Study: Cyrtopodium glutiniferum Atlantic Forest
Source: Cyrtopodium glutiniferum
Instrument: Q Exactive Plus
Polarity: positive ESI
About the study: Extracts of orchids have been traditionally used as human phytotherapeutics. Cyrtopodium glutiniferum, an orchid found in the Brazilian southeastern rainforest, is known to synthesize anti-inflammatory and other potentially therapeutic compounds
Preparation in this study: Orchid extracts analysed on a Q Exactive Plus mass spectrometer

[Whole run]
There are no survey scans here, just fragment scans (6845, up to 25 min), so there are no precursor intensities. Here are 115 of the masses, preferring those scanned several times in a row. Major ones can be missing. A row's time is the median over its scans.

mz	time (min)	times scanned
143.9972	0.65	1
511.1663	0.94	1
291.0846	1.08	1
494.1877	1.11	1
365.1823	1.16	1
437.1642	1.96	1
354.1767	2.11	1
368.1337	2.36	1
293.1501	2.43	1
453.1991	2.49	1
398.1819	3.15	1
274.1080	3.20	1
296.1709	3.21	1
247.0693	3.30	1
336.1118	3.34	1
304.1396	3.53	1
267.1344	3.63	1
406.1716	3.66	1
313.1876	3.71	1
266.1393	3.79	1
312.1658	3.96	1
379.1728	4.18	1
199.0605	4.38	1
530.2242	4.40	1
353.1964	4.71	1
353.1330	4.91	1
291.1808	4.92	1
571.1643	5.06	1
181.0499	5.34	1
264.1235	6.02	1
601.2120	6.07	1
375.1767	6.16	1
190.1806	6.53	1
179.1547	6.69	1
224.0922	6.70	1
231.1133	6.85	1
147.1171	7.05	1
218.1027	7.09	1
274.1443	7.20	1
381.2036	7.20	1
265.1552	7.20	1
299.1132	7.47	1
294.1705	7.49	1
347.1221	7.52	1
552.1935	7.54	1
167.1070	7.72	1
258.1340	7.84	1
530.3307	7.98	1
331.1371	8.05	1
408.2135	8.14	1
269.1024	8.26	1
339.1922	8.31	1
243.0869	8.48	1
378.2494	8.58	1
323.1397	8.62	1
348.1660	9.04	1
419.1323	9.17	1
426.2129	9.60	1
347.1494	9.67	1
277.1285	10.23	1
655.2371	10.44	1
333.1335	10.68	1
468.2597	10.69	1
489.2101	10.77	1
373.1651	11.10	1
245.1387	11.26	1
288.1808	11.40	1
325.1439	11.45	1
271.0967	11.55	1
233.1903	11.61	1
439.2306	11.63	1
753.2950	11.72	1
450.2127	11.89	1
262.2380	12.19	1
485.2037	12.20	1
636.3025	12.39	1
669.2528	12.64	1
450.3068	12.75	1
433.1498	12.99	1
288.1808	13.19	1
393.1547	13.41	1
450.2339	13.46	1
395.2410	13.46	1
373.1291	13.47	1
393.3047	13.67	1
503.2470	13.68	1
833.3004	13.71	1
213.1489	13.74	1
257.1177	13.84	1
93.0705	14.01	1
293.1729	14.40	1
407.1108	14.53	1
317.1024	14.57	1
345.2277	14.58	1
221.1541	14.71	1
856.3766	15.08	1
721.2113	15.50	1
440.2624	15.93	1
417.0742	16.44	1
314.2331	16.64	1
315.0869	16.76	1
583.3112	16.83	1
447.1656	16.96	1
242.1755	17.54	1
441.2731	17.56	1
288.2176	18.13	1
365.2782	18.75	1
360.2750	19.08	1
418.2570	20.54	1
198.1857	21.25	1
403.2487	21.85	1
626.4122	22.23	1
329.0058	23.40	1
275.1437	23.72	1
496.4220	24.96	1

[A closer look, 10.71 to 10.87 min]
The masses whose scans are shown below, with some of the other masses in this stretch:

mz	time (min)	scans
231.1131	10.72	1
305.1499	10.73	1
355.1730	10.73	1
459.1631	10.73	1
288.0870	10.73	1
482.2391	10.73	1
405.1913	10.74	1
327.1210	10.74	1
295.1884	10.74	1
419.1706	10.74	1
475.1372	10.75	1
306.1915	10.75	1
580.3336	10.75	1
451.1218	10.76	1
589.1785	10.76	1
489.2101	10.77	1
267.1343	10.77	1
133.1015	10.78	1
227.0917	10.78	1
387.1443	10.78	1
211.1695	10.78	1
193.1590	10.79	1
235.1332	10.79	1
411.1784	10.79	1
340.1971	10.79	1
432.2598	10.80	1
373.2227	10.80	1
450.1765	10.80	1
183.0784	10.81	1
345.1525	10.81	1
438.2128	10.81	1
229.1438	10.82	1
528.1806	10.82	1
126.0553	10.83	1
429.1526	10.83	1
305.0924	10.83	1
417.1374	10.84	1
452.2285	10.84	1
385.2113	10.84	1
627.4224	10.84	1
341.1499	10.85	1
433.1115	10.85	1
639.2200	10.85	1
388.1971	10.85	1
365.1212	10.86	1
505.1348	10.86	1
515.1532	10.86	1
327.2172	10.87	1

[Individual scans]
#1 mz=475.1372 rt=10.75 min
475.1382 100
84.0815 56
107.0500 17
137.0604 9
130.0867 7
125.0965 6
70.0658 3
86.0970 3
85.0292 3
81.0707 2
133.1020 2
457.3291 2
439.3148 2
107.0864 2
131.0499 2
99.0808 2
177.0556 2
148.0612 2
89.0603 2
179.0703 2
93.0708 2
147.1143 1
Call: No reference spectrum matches. No formula scored well. By mass alone: 137.0604 C8H9O2+, 130.0867 C6H12NO2+, 125.0965 C8H13O+, 107.0500 C7H7O+, 84.0815 C5H10N+.

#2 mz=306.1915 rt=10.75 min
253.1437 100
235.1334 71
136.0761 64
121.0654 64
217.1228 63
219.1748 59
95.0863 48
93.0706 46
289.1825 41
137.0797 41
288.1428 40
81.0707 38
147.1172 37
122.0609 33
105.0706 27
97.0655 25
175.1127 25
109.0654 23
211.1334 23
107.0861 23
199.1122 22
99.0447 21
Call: Ion formula probably C14H28NO6+.
Annotated peaks: 81.0707: C6H9+; 93.0706: C7H9+; 95.0863: C7H11+; 97.0655: C6H9O+; 99.0447: C5H7O2+; 105.0706: C8H9+; 107.0861: C8H11+; 109.0654: C7H9O+; 121.0654: C8H9O+; 147.1172: C11H15+; 175.1127: C12H15O+; 211.1334: C12H19O3+; 217.1228: C14H17O2+; 235.1334: C14H19O3+

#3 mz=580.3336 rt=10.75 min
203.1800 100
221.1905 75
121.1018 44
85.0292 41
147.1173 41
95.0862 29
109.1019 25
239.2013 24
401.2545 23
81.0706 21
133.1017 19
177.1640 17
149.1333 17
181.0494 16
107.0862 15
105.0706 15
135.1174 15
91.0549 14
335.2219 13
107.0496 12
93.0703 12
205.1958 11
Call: C27H50NO12+; most likely C27H46O12 as [M+NH4]+. No structure assigned.
Annotated peaks: 81.0706: C6H9+; 85.0292: C4H5O2+; 91.0549: C7H7+; 93.0703: C7H9+; 95.0862: C7H11+; 105.0706: C8H9+; 107.0496: C7H7O+; 107.0862: C8H11+; 109.1019: C8H13+; 121.1018: C9H13+; 133.1017: C10H13+; 135.1174: C10H15+; 147.1173: C11H15+; 149.1333: C11H17+; 177.1640: C13H21+; 203.1800: C15H23+; 205.1958: C15H25+; 221.1905: C15H25O+; 239.2013: C15H27O2+; 401.2545: C21H37O7+

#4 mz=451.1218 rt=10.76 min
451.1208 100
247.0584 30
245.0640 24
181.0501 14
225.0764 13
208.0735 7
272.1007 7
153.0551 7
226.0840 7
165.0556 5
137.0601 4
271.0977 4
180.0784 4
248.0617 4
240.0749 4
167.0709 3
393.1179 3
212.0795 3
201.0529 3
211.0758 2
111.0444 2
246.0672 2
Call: C19H24NaO11+; most likely C19H24O11 as [M+Na]+. No structure assigned.
Annotated peaks: 111.0444: C6H7O2+; 137.0601: C8H9O2+; 153.0551: C8H9O3+; 165.0556: C9H9O3+; 167.0709: C9H11O3+; 180.0784: C10H12O3+•; 181.0501: C9H9O4+; 201.0529: C10H10NaO3+; 208.0735: C11H12O4+•; 211.0758: C14H11O2+; 225.0764: C11H13O5+; 226.0840: C11H14O5+•; 245.0640: C8H14NaO7+; 247.0584: C11H12NaO5+; 271.0977: C16H15O4+; 393.1179: C17H22NaO9+ (loss of C2H2O2); 451.1208: C19H24NaO11+ (precursor)

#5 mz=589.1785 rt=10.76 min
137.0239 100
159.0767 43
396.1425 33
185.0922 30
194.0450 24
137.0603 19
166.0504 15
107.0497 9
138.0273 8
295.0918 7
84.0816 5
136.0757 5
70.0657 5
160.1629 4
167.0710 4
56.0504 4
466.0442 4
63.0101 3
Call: Ion formula probably C26H29N4O12+.
Annotated peaks: 56.0504: C3H6N+; 70.0657: C4H8N+; 84.0816: C5H10N+; 107.0497: C7H7O+; 136.0757: C8H10NO+; 137.0239: C7H5O3+; 137.0603: C8H9O2+; 159.0767: C6H11N2O3+; 166.0504: C8H8NO3+; 167.0710: C9H11O3+; 185.0922: C8H13N2O3+; 194.0450: C9H8NO4+; 396.1425: C17H22N3O8+

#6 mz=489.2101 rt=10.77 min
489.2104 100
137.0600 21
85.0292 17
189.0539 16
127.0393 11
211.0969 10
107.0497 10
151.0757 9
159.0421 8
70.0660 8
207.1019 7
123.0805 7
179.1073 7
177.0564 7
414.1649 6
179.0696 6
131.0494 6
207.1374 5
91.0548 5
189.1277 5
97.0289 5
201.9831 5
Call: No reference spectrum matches. No formula scored well. By mass alone: 131.0494 C9H7O+, 127.0393 C6H7O3+, 107.0497 C7H7O+, 97.0289 C5H5O2+, 91.0548 C7H7+, 85.0292 C4H5O2+.

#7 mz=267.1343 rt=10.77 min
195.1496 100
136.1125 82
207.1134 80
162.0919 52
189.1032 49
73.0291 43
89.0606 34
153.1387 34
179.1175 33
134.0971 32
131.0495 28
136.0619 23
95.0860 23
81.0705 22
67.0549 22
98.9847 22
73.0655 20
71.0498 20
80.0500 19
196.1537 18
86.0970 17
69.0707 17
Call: Ion C13H19N2O4+; neutral C13H18N2O4, RDBE 6; structure open.
Annotated peaks: 67.0549: C5H7+; 69.0707: C5H9+; 71.0498: C4H7O+; 73.0291: C3H5O2+; 73.0655: C4H9O+; 80.0500: C5H6N+; 81.0705: C6H9+; 86.0970: C5H12N+; 89.0606: C4H9O2+; 95.0860: C7H11+; 131.0495: C9H7O+; 134.0971: C9H12N+; 136.0619: C4H10NO4+; 136.1125: C9H14N+; 153.1387: C9H17N2+; 162.0919: C10H12NO+; 189.1032: C11H13N2O+ (loss of C2H6O3); 195.1496: C11H19N2O+ (loss of C2O3); 207.1134: C11H15N2O2+ (loss of C2H4O2)

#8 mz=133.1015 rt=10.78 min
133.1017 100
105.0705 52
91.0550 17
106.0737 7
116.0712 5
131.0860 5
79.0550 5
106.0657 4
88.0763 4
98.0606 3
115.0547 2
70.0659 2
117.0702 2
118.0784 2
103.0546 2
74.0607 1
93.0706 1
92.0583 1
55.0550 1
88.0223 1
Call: Ion formula C10H13+; adduct and structure open.
Annotated peaks: 79.0550: C6H7+ (loss of C4H6); 91.0550: C7H7+ (loss of C3H6); 105.0705: C8H9+ (loss of C2H4); 133.1017: C10H13+ (precursor)

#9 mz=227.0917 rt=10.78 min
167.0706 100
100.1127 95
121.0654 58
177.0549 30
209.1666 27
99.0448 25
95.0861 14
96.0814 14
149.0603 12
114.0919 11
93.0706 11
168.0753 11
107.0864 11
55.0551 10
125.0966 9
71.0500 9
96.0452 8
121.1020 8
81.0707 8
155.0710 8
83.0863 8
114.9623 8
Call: C11H15O5+; most likely C11H14O5 as [M+H]+. No structure assigned.
Annotated peaks: 55.0551: C4H7+; 71.0500: C4H7O+; 81.0707: C6H9+; 83.0863: C6H11+; 93.0706: C7H9+; 95.0861: C7H11+; 99.0448: C5H7O2+; 107.0864: C8H11+; 121.0654: C8H9O+; 121.1020: C9H13+; 125.0966: C8H13O+; 149.0603: C9H9O2+ (loss of C2H6O3); 155.0710: C8H11O3+ (loss of C3H4O2); 167.0706: C9H11O3+ (loss of C2H4O2); 177.0549: C10H9O3+

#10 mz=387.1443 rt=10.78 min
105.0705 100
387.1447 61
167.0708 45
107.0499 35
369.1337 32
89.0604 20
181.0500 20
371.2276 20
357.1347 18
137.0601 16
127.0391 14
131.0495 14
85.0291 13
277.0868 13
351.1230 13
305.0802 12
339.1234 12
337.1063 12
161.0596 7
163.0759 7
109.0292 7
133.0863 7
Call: C21H23O7+; most likely C21H22O7 as [M+H]+. No structure assigned.
Annotated peaks: 85.0291: C4H5O2+; 89.0604: C4H9O2+; 105.0705: C8H9+; 107.0499: C7H7O+; 109.0292: C6H5O2+; 127.0391: C6H7O3+; 131.0495: C9H7O+; 133.0863: C6H13O3+; 137.0601: C8H9O2+; 161.0596: C10H9O2+; 163.0759: C10H11O2+; 167.0708: C9H11O3+; 181.0500: C9H9O4+; 277.0868: C18H13O3+; 339.1234: C20H19O5+ (loss of CH4O2); 357.1347: C20H21O6+ (loss of CH2O); 387.1447: C21H23O7+ (precursor)

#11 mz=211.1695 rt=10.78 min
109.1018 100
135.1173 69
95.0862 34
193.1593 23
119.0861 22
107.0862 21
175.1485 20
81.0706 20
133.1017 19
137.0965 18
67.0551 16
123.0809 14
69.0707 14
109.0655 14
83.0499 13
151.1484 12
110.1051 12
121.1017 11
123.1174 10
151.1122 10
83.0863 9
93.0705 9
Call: Ion formula C13H23O2+; adduct and structure open.
Annotated peaks: 67.0551: C5H7+; 69.0707: C5H9+; 81.0706: C6H9+; 83.0499: C5H7O+; 83.0863: C6H11+; 93.0705: C7H9+; 95.0862: C7H11+; 107.0862: C8H11+; 109.0655: C7H9O+; 109.1018: C8H13+; 121.1017: C9H13+ (loss of C4H10O2); 123.0809: C8H11O+ (loss of C5H12O); 123.1174: C9H15+ (loss of C4H8O2); 133.1017: C10H13+; 135.1173: C10H15+ (loss of C3H8O2); 137.0965: C9H13O+ (loss of C4H10O); 151.1122: C10H15O+ (loss of C3H8O); 151.1484: C11H19+ (loss of C2H4O2); 175.1485: C13H19+ (loss of 2 H2O); 193.1593: C13H21O+ (loss of H2O)

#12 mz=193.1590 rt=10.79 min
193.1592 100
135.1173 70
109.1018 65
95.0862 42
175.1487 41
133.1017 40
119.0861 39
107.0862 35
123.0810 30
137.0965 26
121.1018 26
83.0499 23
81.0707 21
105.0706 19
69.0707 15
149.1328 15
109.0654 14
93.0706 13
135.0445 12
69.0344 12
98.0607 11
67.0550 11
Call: Ion formula C13H21O+; adduct and structure open.
Annotated peaks: 67.0550: C5H7+; 69.0344: C4H5O+; 69.0707: C5H9+; 81.0707: C6H9+; 83.0499: C5H7O+; 93.0706: C7H9+; 95.0862: C7H11+ (loss of C6H10O); 105.0706: C8H9+ (loss of C5H12O); 107.0862: C8H11+ (loss of C5H10O); 109.0654: C7H9O+ (loss of C6H12); 109.1018: C8H13+ (loss of C5H8O); 119.0861: C9H11+ (loss of C4H10O); 121.1018: C9H13+ (loss of C4H8O); 123.0810: C8H11O+ (loss of C5H10); 133.1017: C10H13+ (loss of C3H8O); 135.1173: C10H15+ (loss of C3H6O); 137.0965: C9H13O+ (loss of C4H8); 149.1328: C11H17+ (loss of C2H4O); 175.1487: C13H19+ (loss of H2O); 193.1592: C13H21O+ (precursor)
Possible structures for C13H20O [M+H]+ (probability): 0.12 Ionone, CC(=O)C=CC1C(C)=CCCC1(C)C; 0.88 something else

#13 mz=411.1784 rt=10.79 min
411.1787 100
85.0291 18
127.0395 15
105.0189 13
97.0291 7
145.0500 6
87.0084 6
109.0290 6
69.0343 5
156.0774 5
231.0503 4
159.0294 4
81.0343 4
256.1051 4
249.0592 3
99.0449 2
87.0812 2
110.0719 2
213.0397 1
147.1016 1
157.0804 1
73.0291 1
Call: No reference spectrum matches. Tentative formulas, best first: C20H23N6O4+, score 0.13. By mass alone: 159.0294 C6H7O5+, 156.0774 C6H10N3O2+, 127.0395 C6H7O3+, 110.0719 C5H8N3+, 109.0290 C6H5O2+, 105.0189 C3H5O4+, 99.0449 C5H7O2+, 97.0291 C5H5O2+, 87.0812 C5H11O+, 87.0084 C3H3O3+, 85.0291 C4H5O2+, 81.0343 C5H5O+, 73.0291 C3H5O2+, 69.0343 C4H5O+.

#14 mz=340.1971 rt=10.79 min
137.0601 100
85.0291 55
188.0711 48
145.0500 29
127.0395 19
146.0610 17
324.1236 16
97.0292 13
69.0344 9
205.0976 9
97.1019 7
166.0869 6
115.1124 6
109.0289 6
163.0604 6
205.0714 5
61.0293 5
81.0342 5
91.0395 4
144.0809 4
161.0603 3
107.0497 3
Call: C14H30NO8+; most likely C14H26O8 as [M+NH4]+. No structure assigned.
Annotated peaks: 61.0293: C2H5O2+; 69.0344: C4H5O+; 81.0342: C5H5O+; 85.0291: C4H5O2+; 91.0395: C3H7O3+; 97.0292: C5H5O2+; 97.1019: C7H13+; 109.0289: C6H5O2+; 115.1124: C7H15O+; 127.0395: C6H7O3+; 137.0601: C8H9O2+; 145.0500: C6H9O4+; 163.0604: C6H11O5+; 166.0869: C9H12NO2+
Possible structures for C14H26O8 [M+NH4]+ (probability): 0.13 CCCCCCC(OC1OC(CO)C(O)C(O)C1O)C(=O)O (in silico); 0.87 something else

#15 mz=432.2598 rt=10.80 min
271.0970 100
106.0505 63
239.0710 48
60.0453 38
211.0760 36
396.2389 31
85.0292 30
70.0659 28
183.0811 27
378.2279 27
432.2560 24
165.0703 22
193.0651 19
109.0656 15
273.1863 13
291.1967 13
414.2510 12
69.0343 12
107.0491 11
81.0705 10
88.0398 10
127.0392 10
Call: C21H38NO8+; most likely C21H37NO8 as [M+H]+. No structure assigned.
Annotated peaks: 60.0453: C2H6NO+; 69.0343: C4H5O+; 70.0659: C4H8N+; 81.0705: C6H9+; 85.0292: C4H5O2+; 88.0398: C3H6NO2+; 106.0505: C3H8NO3+; 107.0491: C7H7O+; 109.0656: C7H9O+; 127.0392: C6H7O3+; 165.0703: C13H9+; 183.0811: C13H11O+; 193.0651: C14H9O+; 211.0760: C14H11O2+; 273.1863: C18H25O2+; 291.1967: C18H27O3+; 414.2510: C21H36NO7+ (loss of H2O)

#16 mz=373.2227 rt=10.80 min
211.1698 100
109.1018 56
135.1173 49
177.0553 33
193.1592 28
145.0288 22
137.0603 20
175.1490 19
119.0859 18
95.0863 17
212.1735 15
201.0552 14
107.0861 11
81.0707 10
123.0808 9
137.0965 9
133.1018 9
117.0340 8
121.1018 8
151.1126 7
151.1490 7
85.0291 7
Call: C19H33O7+; most likely C19H32O7 as [M+H]+. No structure assigned. Class: Fatty Acyls.
Annotated peaks: 81.0707: C6H9+; 85.0291: C4H5O2+; 95.0863: C7H11+; 107.0861: C8H11+; 109.1018: C8H13+; 117.0340: C8H5O+; 119.0859: C9H11+; 121.1018: C9H13+; 123.0808: C8H11O+; 133.1018: C10H13+; 135.1173: C10H15+; 137.0603: C8H9O2+; 137.0965: C9H13O+; 145.0288: C9H5O2+; 151.1126: C10H15O+; 151.1490: C11H19+; 175.1490: C13H19+; 177.0553: C10H9O3+; 193.1592: C13H21O+; 201.0552: C12H9O3+; 211.1698: C13H23O2+
Possible structures for C19H32O7 [M+H]+ (probability): 0.12 CC1=CC(=O)CC(C)(C)C1CCC(C)OC1OC(CO)C(O)C(O)C1O; 0.88 something else

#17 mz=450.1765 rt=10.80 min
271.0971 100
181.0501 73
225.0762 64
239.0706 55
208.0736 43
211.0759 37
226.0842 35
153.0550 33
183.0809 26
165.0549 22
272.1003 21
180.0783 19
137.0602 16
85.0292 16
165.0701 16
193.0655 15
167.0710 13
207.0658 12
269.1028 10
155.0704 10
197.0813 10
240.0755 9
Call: C22H28NO9+; most likely C22H24O9 as [M+NH4]+. No structure assigned.
Annotated peaks: 85.0292: C4H5O2+; 137.0602: C8H9O2+; 153.0550: C8H9O3+; 155.0704: C8H11O3+; 165.0549: C9H9O3+; 165.0701: C13H9+; 167.0710: C9H11O3+; 180.0783: C10H12O3+•; 181.0501: C9H9O4+; 183.0809: C13H11O+; 193.0655: C14H9O+; 197.0813: C10H13O4+; 207.0658: C11H11O4+; 208.0736: C11H12O4+•; 211.0759: C14H11O2+; 225.0762: C11H13O5+; 226.0842: C11H14O5+•; 239.0706: C15H11O3+; 269.1028: C13H17O6+; 271.0971: C16H15O4+

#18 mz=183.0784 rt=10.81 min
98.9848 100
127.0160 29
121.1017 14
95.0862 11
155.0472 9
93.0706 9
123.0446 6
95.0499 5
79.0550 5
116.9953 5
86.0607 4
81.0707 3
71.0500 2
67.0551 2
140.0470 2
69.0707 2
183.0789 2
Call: Likely Triethyl phosphate, CCOP(=O)(OCC)OCC or a close isomer (C6H15O4P, [M+H]+).
Annotated peaks: 79.0550: C6H7+; 95.0499: C6H7O+; 98.9848: H4O4P+ (loss of C6H12); 127.0160: C2H8O4P+ (loss of C4H8); 155.0472: C4H12O4P+ (loss of C2H4); 183.0789: C6H16O4P+ (precursor)
Possible structures for C6H15O4P [M+H]+ (probability): 0.47 Triethyl phosphate, CCOP(=O)(OCC)OCC; 0.53 something else

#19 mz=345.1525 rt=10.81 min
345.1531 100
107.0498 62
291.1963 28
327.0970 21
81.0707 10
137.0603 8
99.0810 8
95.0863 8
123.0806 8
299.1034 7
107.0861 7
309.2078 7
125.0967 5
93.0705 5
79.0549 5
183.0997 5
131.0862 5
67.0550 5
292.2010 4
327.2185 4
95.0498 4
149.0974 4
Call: Elutes with scan 14, and together they fit one molecule, C14H26O8, as [M+NH4]+ there and [M+Na]+ here. That would make the ion C14H26NaO8+.
Annotated peaks: 67.0550: C5H7+; 79.0549: C6H7+; 81.0707: C6H9+; 93.0705: C7H9+; 95.0498: C6H7O+; 95.0863: C7H11+; 99.0810: C6H11O+; 107.0498: C7H7O+; 107.0861: C8H11+; 123.0806: C8H11O+; 125.0967: C8H13O+; 131.0862: C10H11+; 137.0603: C8H9O2+; 149.0974: C10H13O+; 183.0997: C8H16NaO3+; 345.1531: C14H26NaO8+ (precursor)

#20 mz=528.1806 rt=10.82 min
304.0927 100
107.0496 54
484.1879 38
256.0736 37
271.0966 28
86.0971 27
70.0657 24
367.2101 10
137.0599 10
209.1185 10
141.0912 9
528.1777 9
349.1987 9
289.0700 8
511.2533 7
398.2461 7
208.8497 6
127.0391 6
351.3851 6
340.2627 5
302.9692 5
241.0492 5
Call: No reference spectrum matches. No formula scored well. By mass alone: 107.0496 C7H7O+, 86.0971 C5H12N+, 70.0657 C4H8N+.

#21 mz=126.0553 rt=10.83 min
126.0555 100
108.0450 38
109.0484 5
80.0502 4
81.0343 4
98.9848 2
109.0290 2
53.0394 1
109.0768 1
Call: Ion formula C6H8NO2+; adduct and structure open.
Annotated peaks: 80.0502: C5H6N+ (loss of CH2O2); 81.0343: C5H5O+ (loss of CH3NO); 108.0450: C6H6NO+ (loss of H2O); 109.0290: C6H5O2+ (loss of NH3); 126.0555: C6H8NO2+ (precursor)

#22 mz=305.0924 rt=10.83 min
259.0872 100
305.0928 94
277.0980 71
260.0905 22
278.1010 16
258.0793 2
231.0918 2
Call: C18H13N2O3+; most likely C18H12N2O3 as [M+H]+. No structure assigned.
Annotated peaks: 259.0872: C17H11N2O+ (loss of CH2O2); 277.0980: C17H13N2O2+ (loss of CO); 305.0928: C18H13N2O3+ (precursor)
Possible structures for C18H12N2O3 [M+H]+ (probability): 0.47 O=C(O)c1cc2c([nH]c3ccccc32)c(-c2ccc(O)cc2)n1; 0.13 O=C(O)c1cc2c([nH]c3ccccc32)c(-c2cccc(O)c2)n1; 0.05 6-phenoxy-9H-pyrido[3,4-b]indole-3-carboxylic acid, O=C(O)c1cc2c(cn1)[nH]c1ccc(Oc3ccccc3)cc12; 0.35 something else

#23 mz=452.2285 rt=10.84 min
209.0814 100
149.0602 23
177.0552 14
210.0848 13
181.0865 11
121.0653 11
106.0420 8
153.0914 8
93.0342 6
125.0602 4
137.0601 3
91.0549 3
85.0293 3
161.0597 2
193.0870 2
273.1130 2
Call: C23H34NO8+; most likely C23H30O8 as [M+NH4]+. No structure assigned.
Annotated peaks: 93.0342: C6H5O+; 121.0653: C8H9O+; 125.0602: C7H9O2+; 149.0602: C9H9O2+; 153.0914: C9H13O2+; 177.0552: C10H9O3+; 181.0865: C10H13O3+; 209.0814: C11H13O4+
Possible structures for C23H30O8 [M+NH4]+ (probability): 0.15 Myristicanol A, COc1cc(C(O)C(C)Oc2c(OC)cc(C=CCO)cc2OC)cc(OC)c1OC; 0.08 COc1cc(C(OC)C(C)Oc2c(OC)cc(C=CCO)cc2OC)cc(OC)c1O (in silico); 0.77 something else

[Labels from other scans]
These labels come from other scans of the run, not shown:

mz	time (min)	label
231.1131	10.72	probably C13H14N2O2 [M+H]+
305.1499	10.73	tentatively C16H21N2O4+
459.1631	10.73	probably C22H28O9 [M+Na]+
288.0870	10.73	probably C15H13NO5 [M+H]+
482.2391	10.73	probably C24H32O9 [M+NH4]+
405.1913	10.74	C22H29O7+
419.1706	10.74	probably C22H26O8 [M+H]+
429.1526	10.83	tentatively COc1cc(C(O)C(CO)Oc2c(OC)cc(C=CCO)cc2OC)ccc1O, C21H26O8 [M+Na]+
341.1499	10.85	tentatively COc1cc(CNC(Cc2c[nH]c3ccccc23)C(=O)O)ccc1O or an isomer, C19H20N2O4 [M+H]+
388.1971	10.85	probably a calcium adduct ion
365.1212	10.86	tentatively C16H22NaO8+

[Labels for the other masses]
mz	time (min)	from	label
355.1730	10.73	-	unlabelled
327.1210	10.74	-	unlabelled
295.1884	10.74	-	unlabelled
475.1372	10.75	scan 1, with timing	probably [M+K]+ of the molecule that gives 459.1631 (C22H28O9)
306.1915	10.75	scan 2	tentatively C14H28NO6+
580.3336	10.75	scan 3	probably C27H46O12 [M+NH4]+
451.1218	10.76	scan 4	probably C19H24O11 [M+Na]+
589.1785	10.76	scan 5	tentatively C26H29N4O12+
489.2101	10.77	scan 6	unlabelled
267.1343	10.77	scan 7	C13H19N2O4+
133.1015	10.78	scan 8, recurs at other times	C10H13+ (perhaps background, or a peak's tail)
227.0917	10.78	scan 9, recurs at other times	probably C11H14O5 [M+H]+ (perhaps background, or a peak's tail)
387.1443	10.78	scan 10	probably C21H22O7 [M+H]+
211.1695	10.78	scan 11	C13H23O2+
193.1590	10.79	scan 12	C13H21O+
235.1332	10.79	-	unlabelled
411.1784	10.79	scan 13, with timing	probably [M+K]+ of the molecule that gives 373.2227 (C19H32O7)
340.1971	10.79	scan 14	probably C14H26O8 [M+NH4]+
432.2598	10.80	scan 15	probably C21H37NO8 [M+H]+
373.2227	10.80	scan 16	probably C19H32O7 [M+H]+
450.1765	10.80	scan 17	probably C22H24O9 [M+NH4]+
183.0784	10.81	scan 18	likely Triethyl phosphate or an isomer, C6H15O4P [M+H]+, usually a lab contaminant
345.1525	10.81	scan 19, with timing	probably [M+Na]+ of the molecule that gives 340.1971 (C14H26O8)
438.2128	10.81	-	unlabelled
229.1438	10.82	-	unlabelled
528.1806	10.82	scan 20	unlabelled
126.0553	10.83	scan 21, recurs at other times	C6H8NO2+ (perhaps background, or a peak's tail)
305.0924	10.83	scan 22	probably C18H12N2O3 [M+H]+
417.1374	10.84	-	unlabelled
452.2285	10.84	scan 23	probably C23H30O8 [M+NH4]+
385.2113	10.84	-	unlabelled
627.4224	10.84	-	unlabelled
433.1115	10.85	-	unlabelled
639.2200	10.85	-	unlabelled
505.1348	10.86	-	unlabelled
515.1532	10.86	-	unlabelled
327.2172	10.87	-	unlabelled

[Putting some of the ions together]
- At 10.73 min, 2 masses probably come from one molecule, C22H28O9: 459.1631 [M+Na]+ and 475.1372 [M+K]+.
- At 10.79 min, 2 masses probably come from one molecule, C14H26O8: 340.1971 [M+NH4]+ and 345.1525 [M+Na]+.
- At 10.80 min, 2 masses probably come from one molecule, C19H32O7: 373.2227 [M+H]+ and 411.1784 [M+K]+.